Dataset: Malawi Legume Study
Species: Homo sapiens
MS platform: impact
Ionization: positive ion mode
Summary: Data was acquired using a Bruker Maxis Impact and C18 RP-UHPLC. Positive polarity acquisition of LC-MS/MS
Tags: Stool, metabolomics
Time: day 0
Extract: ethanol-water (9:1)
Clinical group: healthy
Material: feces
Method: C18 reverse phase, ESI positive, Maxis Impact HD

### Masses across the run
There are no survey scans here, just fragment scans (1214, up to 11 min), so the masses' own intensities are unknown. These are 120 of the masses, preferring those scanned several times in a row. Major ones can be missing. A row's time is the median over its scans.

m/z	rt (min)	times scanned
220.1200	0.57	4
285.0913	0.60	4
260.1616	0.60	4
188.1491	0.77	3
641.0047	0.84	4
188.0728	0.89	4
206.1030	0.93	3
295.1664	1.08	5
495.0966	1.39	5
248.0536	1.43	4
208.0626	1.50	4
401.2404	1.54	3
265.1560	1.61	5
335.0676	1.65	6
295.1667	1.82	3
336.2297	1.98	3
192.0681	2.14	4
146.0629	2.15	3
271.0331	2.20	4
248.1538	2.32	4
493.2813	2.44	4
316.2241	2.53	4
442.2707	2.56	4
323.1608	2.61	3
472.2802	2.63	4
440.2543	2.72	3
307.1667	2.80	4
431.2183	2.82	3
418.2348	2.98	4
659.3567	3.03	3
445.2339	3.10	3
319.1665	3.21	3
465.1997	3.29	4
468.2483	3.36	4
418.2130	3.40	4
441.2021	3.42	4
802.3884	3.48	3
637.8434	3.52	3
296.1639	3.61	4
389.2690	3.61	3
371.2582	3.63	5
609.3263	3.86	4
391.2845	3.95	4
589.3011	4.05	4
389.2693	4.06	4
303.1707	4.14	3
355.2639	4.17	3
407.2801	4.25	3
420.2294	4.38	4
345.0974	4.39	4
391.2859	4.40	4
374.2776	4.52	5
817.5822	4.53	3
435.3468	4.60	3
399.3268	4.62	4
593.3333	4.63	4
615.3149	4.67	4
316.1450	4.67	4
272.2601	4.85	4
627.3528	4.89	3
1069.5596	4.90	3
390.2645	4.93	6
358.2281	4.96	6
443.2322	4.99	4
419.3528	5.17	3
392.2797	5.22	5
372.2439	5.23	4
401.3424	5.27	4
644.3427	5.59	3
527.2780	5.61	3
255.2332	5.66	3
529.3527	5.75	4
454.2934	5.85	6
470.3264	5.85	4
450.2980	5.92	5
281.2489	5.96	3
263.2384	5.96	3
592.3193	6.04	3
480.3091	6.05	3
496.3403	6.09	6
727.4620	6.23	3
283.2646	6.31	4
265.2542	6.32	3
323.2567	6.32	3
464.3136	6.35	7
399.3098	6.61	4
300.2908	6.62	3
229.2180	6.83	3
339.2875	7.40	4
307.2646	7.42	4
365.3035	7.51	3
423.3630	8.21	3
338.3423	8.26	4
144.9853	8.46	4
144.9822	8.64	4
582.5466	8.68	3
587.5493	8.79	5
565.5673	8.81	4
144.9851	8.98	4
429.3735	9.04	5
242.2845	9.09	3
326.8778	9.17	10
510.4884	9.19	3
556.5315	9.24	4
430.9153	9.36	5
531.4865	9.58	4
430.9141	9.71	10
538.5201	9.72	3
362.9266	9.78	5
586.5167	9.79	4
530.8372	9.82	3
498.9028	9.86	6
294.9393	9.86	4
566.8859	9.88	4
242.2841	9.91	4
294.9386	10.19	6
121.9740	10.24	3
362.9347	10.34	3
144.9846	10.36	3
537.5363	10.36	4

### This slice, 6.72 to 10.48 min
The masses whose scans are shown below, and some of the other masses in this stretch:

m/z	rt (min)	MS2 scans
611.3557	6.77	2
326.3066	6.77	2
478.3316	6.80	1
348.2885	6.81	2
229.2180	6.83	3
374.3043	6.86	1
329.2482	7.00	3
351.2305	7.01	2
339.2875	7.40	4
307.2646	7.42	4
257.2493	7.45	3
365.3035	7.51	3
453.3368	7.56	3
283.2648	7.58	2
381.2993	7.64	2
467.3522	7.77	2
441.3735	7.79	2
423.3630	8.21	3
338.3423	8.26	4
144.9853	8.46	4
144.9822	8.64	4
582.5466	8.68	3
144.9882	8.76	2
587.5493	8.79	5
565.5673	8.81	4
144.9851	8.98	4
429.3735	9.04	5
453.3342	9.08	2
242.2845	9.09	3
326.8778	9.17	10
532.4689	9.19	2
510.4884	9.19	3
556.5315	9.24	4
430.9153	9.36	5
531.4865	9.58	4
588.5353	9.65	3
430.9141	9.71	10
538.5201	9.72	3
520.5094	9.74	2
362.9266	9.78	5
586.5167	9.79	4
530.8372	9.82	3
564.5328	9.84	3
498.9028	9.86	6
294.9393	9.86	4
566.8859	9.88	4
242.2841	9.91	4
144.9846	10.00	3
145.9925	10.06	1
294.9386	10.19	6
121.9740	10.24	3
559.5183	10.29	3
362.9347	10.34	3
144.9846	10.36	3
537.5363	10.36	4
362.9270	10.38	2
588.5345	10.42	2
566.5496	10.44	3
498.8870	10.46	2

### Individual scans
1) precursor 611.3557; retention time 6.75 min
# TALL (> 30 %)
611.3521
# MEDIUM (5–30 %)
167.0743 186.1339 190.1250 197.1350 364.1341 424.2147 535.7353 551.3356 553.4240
Precursor loses C2H4O2 to 551.3356. No formula scored well. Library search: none.

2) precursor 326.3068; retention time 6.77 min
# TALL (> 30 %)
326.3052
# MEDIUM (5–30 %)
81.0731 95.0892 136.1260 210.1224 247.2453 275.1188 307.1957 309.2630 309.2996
Ion formula probably C20H40NO2+.

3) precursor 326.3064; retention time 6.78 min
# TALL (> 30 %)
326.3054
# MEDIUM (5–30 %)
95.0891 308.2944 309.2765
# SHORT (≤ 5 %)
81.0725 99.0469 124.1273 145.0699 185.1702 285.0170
Ion formula C20H40NO2+; adduct and structure open.

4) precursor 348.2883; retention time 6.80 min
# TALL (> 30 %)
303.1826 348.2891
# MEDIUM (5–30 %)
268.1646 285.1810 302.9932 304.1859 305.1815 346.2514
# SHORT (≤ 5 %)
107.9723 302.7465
Ion formula probably C22H38NO2+. A better scan would help confirm this.

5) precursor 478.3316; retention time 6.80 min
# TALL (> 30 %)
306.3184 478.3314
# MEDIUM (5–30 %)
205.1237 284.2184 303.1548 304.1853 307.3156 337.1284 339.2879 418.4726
Ion formula probably C24H49NO6P+. A better scan would help confirm this.

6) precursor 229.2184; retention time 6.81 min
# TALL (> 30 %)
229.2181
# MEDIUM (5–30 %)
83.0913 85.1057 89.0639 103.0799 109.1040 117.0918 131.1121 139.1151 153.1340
Ion formula C14H29O2+; adduct and structure open. A better scan would help confirm this.

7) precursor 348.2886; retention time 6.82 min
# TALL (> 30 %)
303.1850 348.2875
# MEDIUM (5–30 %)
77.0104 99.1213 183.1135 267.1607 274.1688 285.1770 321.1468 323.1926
Ion formula probably C22H38NO2+. A better scan would help confirm this.

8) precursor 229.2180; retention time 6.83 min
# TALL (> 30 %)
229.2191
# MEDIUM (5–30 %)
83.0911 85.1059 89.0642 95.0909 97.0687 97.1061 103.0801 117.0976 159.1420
No formula scored well. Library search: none.

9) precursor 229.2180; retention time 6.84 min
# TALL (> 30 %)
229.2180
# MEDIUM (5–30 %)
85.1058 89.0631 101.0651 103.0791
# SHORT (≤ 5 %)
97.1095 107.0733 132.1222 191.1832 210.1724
Ion formula C14H29O2+; adduct and structure open. A better scan would help confirm this.

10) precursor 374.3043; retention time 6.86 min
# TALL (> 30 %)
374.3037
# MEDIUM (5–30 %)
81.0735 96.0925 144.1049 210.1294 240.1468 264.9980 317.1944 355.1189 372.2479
Ion formula probably C22H41NNaO2+. This ion alone may not settle the call.

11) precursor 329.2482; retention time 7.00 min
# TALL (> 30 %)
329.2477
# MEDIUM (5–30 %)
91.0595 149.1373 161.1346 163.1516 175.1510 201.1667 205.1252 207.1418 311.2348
Ion formula C22H33O2+; adduct and structure open.

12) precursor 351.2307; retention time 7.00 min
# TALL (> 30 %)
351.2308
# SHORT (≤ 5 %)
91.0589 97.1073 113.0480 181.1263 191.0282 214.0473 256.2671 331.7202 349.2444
Ion formula C22H32NaO2+; adduct and structure open. This ion alone may not settle the call.

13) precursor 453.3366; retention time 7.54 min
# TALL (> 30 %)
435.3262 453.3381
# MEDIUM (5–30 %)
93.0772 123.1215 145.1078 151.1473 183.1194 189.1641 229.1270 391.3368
Ion formula C30H45O3+; adduct and structure open.

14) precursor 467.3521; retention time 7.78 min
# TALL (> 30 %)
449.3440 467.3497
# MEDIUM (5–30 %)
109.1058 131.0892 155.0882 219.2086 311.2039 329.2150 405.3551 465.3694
Ion formula probably C31H47O3+.

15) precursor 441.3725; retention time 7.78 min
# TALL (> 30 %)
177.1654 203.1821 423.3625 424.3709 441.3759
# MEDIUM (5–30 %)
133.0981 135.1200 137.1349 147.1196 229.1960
Ion formula C30H49O2+; adduct and structure open.

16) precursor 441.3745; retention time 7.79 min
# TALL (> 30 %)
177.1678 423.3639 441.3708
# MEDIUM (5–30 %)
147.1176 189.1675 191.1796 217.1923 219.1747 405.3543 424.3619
Ion formula C30H49O2+; adduct and structure open. Confidence 0.98.
Possible structures (probability):
- 0.11 soyasapogenol B, CC1(C)CC(O)C2(C)CCC3(C)C(=CCC4C5(C)CCC(O)C(C)(CO)C5CCC43C)C2C1 as [M+H-H2O]+
- 0.07 CC1=CCC2(CO)C(O)CC3(C)C(CCC4C5(C)CCC(O)C(C)(C)C5CCC43C)C2C1C as [M+H-H2O]+
- 0.06 Soyaspongenol C, CC1(C)C=CC2(C)CCC3(C)C(=CCC4C5(C)CCC(O)C(C)(CO)C5CCC43C)C2C1 as [M+H]+
- 0.76 not listed
Fragment ions:
- 147.1176 = C11H15+
- 191.1796 = C14H23+
- 219.1747 = C15H23O+
- 405.3543 = C30H45+ (loss of 2 H2O)
- 423.3639 = C30H47O+ (loss of H2O)
- 441.3708 = C30H49O2+ precursor

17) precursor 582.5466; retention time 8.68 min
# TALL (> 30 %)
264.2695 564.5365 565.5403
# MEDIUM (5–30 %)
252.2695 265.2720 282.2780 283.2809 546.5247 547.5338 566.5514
Likely formula C36H71NO4 ([M+H]+, ion C36H72NO4+). Confidence 0.98. Likely class: Sphingolipids.
Fragment ions:
- 252.2695 = C17H34N+
- 264.2695 = C18H34N+
- 282.2780 = C18H36NO+
- 546.5247 = C36H68NO2+ (loss of 2 H2O)
- 564.5365 = C36H70NO3+ (loss of H2O)

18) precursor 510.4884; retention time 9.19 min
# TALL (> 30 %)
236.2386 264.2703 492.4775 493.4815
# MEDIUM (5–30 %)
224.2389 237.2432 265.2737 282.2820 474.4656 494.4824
Cer 32:1;O2, C32H63NO3, [M+H]+; ceramide by its class-specific fragments.
Fragment ions:
- 224.2389 = C15H30N+
- 236.2386 = C16H30N+
- 264.2703 = C18H34N+
- 474.4656 = C32H60NO+ (loss of 2 H2O)
- 492.4775 = C32H62NO2+ (loss of H2O)

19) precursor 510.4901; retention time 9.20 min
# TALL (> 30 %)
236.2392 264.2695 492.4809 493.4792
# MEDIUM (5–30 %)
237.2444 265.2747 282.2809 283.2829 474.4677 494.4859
Level 3: Cer 32:1;O2 | C32H63NO3 | [M+H]+. Only the total of carbons and double bonds is known.
Fragment ions:
- 236.2392 = C16H30N+
- 264.2695 = C18H34N+
- 282.2809 = C18H36NO+
- 474.4677 = C32H60NO+ (loss of 2 H2O)
- 492.4809 = C32H62NO2+ (loss of H2O)

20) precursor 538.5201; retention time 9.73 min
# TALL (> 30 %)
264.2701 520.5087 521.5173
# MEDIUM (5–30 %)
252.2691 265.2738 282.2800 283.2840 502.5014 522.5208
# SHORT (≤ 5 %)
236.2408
[M+H]+ of Cer 18:1;O2/16:0, C34H67NO3 (rule-based lipid annotation). Double-bond positions are not determined.
Fragment ions:
- 252.2691 = C17H34N+
- 264.2701 = C18H34N+
- 282.2800 = C18H36NO+
- 502.5014 = C34H64NO+ (loss of 2 H2O)
- 520.5087 = C34H66NO2+ (loss of H2O)

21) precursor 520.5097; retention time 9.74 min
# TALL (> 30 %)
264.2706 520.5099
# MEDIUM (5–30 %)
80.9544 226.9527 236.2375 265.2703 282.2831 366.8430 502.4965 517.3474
Elutes with scan 20, and the two masses fit one molecule, C34H67NO3, as [M+H]+ there and [M+H-H2O]+ here. So this ion is probably C34H66NO2+.
Fragment ions:
- 236.2375 = C16H30N+
- 264.2706 = C18H34N+
- 502.4965 = C34H64NO+ (loss of H2O)
- 520.5099 = C34H66NO2+ precursor

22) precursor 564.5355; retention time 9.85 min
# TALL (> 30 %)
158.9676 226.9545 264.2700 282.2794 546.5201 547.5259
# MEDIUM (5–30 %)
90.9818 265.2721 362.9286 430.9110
The fragments point to ceramide: Cer 18:1;O2/18:1, C36H69NO3, [M+H]+. Double-bond positions are not determined.
Fragment ions:
- 264.2700 = C18H34N+
- 282.2794 = C18H36NO+

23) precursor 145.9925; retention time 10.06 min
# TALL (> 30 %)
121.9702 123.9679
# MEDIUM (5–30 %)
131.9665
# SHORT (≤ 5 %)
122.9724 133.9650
Likely inorganic or metal-containing ion. Confidence 0.80.

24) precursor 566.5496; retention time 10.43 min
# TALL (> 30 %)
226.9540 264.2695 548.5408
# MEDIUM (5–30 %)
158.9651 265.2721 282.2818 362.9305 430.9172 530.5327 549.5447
Cer 18:1;O2/18:0, C36H71NO3, [M+H]+; ceramide by its class-specific fragments.
Fragment ions:
- 264.2695 = C18H34N+
- 530.5327 = C36H68NO+ (loss of 2 H2O)
- 548.5408 = C36H70NO2+ (loss of H2O)

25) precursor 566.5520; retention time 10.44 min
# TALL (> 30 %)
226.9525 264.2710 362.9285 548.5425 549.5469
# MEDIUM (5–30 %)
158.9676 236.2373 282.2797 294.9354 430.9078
Cer 18:1;O2/18:0, C36H71NO3, [M+H]+; ceramide by its class-specific fragments. Double-bond positions are not determined.
Fragment ions:
- 236.2373 = C16H30N+
- 282.2797 = C18H36NO+
- 548.5425 = C36H70NO2+ (loss of H2O)

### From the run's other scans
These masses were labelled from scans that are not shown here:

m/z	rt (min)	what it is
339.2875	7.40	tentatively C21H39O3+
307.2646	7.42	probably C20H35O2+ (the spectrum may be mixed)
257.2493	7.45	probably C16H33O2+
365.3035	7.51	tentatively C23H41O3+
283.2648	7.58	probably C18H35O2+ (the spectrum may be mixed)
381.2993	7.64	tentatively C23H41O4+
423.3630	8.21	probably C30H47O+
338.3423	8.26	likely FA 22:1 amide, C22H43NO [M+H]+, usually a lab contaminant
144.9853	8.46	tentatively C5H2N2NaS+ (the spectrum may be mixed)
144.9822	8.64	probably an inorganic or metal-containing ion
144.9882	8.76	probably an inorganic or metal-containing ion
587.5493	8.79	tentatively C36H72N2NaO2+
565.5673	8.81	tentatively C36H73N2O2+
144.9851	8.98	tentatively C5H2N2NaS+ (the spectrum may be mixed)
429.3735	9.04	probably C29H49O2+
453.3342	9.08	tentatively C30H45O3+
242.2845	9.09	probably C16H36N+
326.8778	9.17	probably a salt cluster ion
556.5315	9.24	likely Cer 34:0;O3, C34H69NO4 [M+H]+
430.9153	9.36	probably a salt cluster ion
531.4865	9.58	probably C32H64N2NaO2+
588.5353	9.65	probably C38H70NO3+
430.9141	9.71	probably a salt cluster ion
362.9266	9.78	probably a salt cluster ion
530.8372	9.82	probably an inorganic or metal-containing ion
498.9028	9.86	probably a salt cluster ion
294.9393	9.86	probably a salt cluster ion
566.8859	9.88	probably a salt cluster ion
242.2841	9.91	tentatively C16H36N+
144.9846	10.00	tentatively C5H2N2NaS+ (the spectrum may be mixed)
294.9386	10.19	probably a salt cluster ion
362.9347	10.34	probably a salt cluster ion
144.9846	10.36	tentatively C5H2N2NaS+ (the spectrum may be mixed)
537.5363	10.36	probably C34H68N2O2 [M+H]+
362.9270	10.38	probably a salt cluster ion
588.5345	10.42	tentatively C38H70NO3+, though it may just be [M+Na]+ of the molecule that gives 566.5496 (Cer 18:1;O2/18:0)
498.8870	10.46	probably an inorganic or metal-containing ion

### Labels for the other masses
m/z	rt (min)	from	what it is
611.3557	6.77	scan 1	unlabelled
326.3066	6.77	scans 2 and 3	tentatively C20H40NO2+
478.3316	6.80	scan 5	tentatively C24H49NO6P+
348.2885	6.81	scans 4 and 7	tentatively C22H38NO2+
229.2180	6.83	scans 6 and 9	probably C14H29O2+
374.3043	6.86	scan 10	tentatively C22H41NNaO2+
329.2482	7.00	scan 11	probably C22H33O2+
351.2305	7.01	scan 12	probably C22H32NaO2+
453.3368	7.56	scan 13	probably C30H45O3+
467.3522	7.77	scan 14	tentatively C31H47O3+
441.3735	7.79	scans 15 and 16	probably C30H49O2+
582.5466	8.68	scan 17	probably C36H71NO4 [M+H]+
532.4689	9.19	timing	probably [M+Na]+ of the molecule that gives 510.4884 (Cer 32:1;O2)
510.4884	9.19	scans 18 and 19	Cer 32:1;O2, C32H63NO3 [M+H]+
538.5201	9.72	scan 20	Cer 18:1;O2/16:0, C34H67NO3 [M+H]+
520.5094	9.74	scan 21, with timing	probably [M+H-H2O]+ of the molecule that gives 538.5201 (Cer 18:1;O2/16:0)
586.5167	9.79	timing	probably [M+Na]+ of the molecule that gives 564.5328 (Cer 18:1;O2/18:1)
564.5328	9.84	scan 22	Cer 18:1;O2/18:1, C36H69NO3 [M+H]+
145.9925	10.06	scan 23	probably an inorganic or metal-containing ion
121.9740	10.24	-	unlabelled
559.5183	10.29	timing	probably [M+Na]+ of the molecule that gives 537.5363 (C34H68N2O2)
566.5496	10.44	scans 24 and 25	Cer 18:1;O2/18:0, C36H71NO3 [M+H]+

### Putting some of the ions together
- At 9.19 min, 2 masses probably come from one molecule, Cer 32:1;O2 (C32H63NO3): 510.4884 [M+H]+ and 532.4689 [M+Na]+.
- At 9.72 min, 2 masses probably come from one molecule, Cer 18:1;O2/16:0 (C34H67NO3): 538.5201 [M+H]+ and 520.5094 [M+H-H2O]+.
- At 9.84 min, 2 masses probably come from one molecule, Cer 18:1;O2/18:1 (C36H69NO3): 564.5328 [M+H]+ and 586.5167 [M+Na]+.
- At 10.36 min, 2 masses probably come from one molecule, C34H68N2O2: 537.5363 [M+H]+ and 559.5183 [M+Na]+.